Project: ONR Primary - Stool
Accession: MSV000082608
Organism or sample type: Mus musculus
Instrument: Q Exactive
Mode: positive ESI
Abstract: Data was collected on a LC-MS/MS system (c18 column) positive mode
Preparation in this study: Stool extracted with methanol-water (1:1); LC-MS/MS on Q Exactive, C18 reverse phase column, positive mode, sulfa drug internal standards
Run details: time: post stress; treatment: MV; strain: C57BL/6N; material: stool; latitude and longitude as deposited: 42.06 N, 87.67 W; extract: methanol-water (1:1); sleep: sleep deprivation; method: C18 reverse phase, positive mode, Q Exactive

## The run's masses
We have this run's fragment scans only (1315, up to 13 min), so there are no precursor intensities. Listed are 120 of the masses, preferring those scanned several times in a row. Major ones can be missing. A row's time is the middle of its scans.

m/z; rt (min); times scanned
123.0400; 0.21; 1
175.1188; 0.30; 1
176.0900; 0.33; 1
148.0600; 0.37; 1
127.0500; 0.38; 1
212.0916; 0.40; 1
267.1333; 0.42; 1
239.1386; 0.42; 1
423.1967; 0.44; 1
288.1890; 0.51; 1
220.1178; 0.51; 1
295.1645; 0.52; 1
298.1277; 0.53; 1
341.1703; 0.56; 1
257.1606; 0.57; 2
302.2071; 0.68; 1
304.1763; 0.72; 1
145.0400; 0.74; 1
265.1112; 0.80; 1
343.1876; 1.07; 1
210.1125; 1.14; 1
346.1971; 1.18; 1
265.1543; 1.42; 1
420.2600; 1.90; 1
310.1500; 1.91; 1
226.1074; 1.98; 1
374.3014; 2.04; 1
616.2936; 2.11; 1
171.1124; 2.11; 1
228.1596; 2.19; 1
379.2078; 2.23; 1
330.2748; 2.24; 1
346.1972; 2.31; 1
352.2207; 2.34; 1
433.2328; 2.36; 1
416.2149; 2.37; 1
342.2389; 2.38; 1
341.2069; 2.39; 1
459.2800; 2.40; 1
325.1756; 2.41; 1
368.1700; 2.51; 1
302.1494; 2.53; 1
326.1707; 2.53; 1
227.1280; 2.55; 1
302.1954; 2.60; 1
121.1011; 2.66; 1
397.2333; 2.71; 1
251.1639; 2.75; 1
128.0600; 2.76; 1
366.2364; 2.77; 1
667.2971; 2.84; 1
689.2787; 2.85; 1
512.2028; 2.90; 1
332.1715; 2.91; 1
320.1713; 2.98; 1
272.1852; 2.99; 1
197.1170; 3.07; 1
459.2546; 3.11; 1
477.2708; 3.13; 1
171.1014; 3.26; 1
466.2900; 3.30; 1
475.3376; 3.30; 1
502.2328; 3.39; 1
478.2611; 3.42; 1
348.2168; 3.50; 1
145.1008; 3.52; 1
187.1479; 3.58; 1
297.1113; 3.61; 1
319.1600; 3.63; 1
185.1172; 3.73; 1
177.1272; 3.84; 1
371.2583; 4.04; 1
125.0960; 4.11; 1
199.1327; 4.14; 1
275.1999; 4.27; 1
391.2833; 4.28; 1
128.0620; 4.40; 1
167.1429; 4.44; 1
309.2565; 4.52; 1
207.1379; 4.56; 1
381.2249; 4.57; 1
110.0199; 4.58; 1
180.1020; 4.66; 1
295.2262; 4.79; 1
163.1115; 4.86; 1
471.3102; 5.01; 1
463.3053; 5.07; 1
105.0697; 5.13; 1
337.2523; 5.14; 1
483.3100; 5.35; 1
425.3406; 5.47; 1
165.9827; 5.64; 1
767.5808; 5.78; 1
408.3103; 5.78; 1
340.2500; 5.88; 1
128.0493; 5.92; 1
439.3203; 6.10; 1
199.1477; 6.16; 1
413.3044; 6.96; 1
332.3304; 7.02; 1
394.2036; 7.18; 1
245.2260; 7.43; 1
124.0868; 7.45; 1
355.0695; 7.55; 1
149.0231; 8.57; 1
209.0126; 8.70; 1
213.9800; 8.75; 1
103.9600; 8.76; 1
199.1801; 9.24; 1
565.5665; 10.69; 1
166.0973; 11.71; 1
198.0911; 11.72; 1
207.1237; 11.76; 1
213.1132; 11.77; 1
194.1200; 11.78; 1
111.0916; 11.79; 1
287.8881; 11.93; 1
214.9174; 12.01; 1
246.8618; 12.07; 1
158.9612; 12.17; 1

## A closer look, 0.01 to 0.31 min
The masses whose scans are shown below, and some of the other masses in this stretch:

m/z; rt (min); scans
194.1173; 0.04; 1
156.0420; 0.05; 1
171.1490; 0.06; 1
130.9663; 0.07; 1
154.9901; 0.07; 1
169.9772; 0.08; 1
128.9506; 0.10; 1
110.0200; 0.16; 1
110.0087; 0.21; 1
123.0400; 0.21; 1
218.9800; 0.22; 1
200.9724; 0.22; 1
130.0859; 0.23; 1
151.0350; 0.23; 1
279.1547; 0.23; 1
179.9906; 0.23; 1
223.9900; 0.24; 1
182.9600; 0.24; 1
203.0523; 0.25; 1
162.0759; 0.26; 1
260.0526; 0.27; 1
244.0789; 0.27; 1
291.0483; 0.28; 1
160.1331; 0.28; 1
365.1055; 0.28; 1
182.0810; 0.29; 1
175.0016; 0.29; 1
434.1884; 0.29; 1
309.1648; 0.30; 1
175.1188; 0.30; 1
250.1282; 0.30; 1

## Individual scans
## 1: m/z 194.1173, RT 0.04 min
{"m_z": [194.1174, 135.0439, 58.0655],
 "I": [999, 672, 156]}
Losses from the precursor: C3H9N to 135.0439. [M]+ of C11H16NO2; a weak lead is (4-carboxyphenyl)methyl-trimethylazanium, C[N+](C)(C)Cc1ccc(C(=O)O)cc1 or something close to it. (p = 0.52).
Ranked candidates for C11H16NO2 [M]+:
  (4-carboxyphenyl)methyl-trimethylazanium, C[N+](C)(C)Cc1ccc(C(=O)O)cc1, p=0.35
  (3-carboxyphenyl)methyl-trimethylazanium, C[N+](C)(C)Cc1cccc(C(=O)O)c1, p=0.06
  something else, p=0.59

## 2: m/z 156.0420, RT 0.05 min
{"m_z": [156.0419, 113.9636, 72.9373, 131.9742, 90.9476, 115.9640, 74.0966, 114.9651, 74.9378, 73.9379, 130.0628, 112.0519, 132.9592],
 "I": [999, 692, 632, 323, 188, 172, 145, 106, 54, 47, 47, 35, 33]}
Reads as inorganic or metal-containing ion. A better scan would help confirm this. (p = 0.78)

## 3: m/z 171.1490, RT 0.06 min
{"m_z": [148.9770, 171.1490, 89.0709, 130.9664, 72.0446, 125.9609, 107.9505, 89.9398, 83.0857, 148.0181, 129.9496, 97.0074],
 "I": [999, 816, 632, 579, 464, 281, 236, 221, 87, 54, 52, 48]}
Tentative composition C9H19N2O+. Some main peaks are unassigned, so the spectrum may be mixed.

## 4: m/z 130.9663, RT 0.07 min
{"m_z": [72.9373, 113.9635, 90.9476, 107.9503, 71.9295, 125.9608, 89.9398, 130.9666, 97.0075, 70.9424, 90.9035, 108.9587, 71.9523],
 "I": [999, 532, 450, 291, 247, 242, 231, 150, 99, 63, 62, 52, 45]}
Reads as inorganic or metal-containing ion. (p = 0.80)

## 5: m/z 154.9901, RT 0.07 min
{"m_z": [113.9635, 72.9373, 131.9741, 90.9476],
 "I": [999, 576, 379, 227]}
Reads as inorganic or metal-containing ion. (p = 0.80)

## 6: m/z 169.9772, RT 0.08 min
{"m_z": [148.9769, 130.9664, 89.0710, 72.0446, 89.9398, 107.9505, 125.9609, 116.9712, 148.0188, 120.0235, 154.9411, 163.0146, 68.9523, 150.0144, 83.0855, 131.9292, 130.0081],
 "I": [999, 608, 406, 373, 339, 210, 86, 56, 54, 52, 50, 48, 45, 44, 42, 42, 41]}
Reads as inorganic or metal-containing ion. (p = 0.80)

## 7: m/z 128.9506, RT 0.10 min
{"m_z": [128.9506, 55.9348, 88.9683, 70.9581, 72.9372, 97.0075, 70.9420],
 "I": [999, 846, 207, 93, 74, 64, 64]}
Reads as inorganic or metal-containing ion. (p = 0.80)

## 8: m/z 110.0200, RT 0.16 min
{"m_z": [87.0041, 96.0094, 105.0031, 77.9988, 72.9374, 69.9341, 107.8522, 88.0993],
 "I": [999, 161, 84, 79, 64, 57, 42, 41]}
Reads as inorganic or metal-containing ion. (p = 0.92)

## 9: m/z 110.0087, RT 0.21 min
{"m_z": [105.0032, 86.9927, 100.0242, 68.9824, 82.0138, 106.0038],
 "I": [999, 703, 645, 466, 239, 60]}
Probably not a sample metabolite as such: magnesium adduct ion, MgC3H4NO2+. (p = 0.96)

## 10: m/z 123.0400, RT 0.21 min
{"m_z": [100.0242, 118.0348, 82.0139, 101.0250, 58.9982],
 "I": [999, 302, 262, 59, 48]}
Probably not a sample metabolite as such: magnesium adduct ion, MgC4H7N2O+. (p = 0.89)

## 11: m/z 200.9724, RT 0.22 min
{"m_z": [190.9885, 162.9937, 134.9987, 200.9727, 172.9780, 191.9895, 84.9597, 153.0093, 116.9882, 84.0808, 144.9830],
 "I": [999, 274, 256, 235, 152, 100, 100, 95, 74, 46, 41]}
Probably not a sample metabolite as such: calcium adduct ion, CaC8H3NO3+. (p = 0.93)

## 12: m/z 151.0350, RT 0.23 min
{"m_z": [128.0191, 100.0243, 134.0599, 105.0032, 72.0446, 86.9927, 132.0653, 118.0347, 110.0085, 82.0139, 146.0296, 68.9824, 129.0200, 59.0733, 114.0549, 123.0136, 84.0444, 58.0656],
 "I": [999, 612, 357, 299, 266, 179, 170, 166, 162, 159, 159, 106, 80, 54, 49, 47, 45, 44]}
Probably not a sample metabolite as such: magnesium adduct ion, MgC5H7N2O2+. (p = 0.65)

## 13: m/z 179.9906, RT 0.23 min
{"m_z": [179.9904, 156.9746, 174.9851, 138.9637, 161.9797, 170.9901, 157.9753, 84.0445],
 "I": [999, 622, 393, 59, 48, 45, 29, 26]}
Reads as inorganic or metal-containing ion. (p = 0.80)

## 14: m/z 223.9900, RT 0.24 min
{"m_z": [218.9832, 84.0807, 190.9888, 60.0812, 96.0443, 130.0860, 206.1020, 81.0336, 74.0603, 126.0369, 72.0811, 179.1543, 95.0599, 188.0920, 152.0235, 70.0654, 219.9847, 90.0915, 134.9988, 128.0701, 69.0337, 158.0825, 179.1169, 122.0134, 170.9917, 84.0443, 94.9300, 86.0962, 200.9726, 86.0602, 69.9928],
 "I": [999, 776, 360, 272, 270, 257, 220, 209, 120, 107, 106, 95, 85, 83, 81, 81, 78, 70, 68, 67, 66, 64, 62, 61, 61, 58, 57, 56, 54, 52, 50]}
No confident formula. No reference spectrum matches.

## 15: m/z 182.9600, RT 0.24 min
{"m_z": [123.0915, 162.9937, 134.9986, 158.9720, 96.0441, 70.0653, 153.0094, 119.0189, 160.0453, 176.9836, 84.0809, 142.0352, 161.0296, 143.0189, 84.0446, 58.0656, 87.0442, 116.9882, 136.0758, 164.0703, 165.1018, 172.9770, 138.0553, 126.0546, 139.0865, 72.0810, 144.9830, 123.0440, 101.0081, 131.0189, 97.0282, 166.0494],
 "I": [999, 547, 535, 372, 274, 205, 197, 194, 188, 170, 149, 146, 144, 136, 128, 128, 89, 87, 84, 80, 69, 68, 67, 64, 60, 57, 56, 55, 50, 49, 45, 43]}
No confident formula. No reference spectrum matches.

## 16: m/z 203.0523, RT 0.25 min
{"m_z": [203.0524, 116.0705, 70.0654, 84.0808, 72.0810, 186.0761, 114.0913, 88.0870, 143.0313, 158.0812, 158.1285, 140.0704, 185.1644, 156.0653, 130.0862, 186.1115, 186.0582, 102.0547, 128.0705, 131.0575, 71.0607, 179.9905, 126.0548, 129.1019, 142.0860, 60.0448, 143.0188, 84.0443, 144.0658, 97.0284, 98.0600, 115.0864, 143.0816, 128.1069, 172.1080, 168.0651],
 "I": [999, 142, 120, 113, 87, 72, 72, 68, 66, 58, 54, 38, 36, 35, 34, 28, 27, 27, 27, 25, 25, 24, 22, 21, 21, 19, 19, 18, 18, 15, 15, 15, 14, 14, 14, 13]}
Losses from the precursor: C2H4O2 to 143.0313. By mass alone: 126.0548 C6H8NO2+, 98.0600 C5H8NO+, 84.0443 C4H6NO+. No confident formula. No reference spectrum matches.

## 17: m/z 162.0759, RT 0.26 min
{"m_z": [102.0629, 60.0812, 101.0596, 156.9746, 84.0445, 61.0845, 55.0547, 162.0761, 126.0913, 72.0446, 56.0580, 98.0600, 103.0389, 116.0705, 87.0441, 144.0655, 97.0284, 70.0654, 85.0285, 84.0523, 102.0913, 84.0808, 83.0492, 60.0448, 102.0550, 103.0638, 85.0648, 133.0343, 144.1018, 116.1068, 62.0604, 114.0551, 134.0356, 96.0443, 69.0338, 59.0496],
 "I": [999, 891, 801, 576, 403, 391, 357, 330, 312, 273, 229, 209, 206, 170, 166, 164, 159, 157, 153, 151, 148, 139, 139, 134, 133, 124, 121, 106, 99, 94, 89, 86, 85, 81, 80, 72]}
Losses from the precursor: H2O to 144.0655, CH2O2 to 116.0705, CH2O2 + H2O to 98.0600, C2H5NO2 to 87.0441. Ion formula C6H12NO4+; adduct and structure open. (p = 1.00).
Ranked candidates for C6H13NO5 [M+H-H2O]+:
  Glucosamine, NC1C(O)OC(CO)C(O)C1O, p=0.11
  2-amino-6-(hydroxymethyl)oxane-3,4,5-triol, NC1OC(CO)C(O)C(O)C1O, p=0.09
  3-amino-3-deoxy-glucopyranose, NC1C(O)C(O)OC(CO)C1O, p=0.04
  something else, p=0.76

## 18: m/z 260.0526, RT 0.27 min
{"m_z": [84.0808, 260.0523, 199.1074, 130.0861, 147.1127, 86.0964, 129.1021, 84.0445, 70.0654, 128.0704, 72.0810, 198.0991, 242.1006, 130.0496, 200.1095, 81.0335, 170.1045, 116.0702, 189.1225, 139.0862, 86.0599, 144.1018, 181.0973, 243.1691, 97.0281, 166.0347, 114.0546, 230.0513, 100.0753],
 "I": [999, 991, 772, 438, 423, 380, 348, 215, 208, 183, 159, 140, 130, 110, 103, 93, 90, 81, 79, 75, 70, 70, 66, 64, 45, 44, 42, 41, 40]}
Tentative composition C6H15NO8P+. The call may need more than this one scan. (p = 0.77).
Ranked candidates for C6H14NO8P [M+H]+:
  glycero-3-phosphoserine, NC(COP(=O)(O)OCC(O)CO)C(=O)O, p=0.52
  NC(COP(=O)(O)OC(CO)CO)C(=O)O, p=0.03
  something else, p=0.45

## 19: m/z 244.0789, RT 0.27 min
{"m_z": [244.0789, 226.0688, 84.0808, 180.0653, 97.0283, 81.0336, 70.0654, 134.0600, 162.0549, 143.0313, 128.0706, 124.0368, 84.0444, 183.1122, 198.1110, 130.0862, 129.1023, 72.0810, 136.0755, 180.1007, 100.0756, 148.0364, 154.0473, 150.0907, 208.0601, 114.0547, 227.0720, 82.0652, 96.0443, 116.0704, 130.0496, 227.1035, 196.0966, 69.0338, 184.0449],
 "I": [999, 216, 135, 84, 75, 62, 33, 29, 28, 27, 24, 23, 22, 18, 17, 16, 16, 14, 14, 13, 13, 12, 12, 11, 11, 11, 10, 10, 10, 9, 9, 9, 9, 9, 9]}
Losses from the precursor: H2O to 226.0688. C8H15NNaO6+; most likely C8H15NO6 as [M+Na]+. No structure assigned. (p = 0.84).
Ranked candidates for C8H15NO6 [M+Na]+:
  N-acetylglucosamine, CC(=O)NC1C(O)OC(CO)C(O)C1O, p=0.28
  N-Acetyl-D-Mannosamine, CC(=O)NC(C=O)C(O)C(O)C(O)CO, p=0.07
  something else, p=0.65

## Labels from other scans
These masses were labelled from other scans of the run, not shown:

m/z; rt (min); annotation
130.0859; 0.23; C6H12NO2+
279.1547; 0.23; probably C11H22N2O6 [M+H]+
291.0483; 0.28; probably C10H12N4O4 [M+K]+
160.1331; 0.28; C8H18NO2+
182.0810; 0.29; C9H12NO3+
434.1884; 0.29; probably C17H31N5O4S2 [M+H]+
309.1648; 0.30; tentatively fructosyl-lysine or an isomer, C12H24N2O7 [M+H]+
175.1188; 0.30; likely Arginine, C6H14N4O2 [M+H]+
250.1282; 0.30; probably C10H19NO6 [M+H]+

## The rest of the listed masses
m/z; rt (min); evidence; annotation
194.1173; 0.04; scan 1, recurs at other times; tentatively (4-carboxyphenyl)methyl-trimethylazanium or an isomer, C11H16NO2 [M]+, usually a lab contaminant (perhaps background, or a peak's tail)
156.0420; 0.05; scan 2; probably an inorganic or metal-containing ion
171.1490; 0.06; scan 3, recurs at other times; tentatively C9H19N2O+ (the spectrum may be mixed) (perhaps background, or a peak's tail)
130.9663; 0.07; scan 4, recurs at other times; probably an inorganic or metal-containing ion (perhaps background, or a peak's tail)
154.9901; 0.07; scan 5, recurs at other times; probably an inorganic or metal-containing ion (perhaps background, or a peak's tail)
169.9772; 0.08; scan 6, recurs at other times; probably an inorganic or metal-containing ion (perhaps background, or a peak's tail)
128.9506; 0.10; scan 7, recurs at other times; probably an inorganic or metal-containing ion (perhaps background, or a peak's tail)
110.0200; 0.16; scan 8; probably an inorganic or metal-containing ion
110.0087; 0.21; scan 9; probably a magnesium adduct ion
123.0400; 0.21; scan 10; probably a magnesium adduct ion
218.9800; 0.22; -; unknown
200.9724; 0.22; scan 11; probably a calcium adduct ion
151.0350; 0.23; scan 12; probably a magnesium adduct ion
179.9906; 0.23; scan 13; probably an inorganic or metal-containing ion
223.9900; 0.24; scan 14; unknown
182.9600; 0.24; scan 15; unknown
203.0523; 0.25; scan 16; unknown
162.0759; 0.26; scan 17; C6H12NO4+
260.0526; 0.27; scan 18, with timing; tentatively C6H15NO8P+, though it may just be [M+K]+ of the molecule that gives 244.0789 (C8H15NO6)
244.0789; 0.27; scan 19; probably C8H15NO6 [M+Na]+
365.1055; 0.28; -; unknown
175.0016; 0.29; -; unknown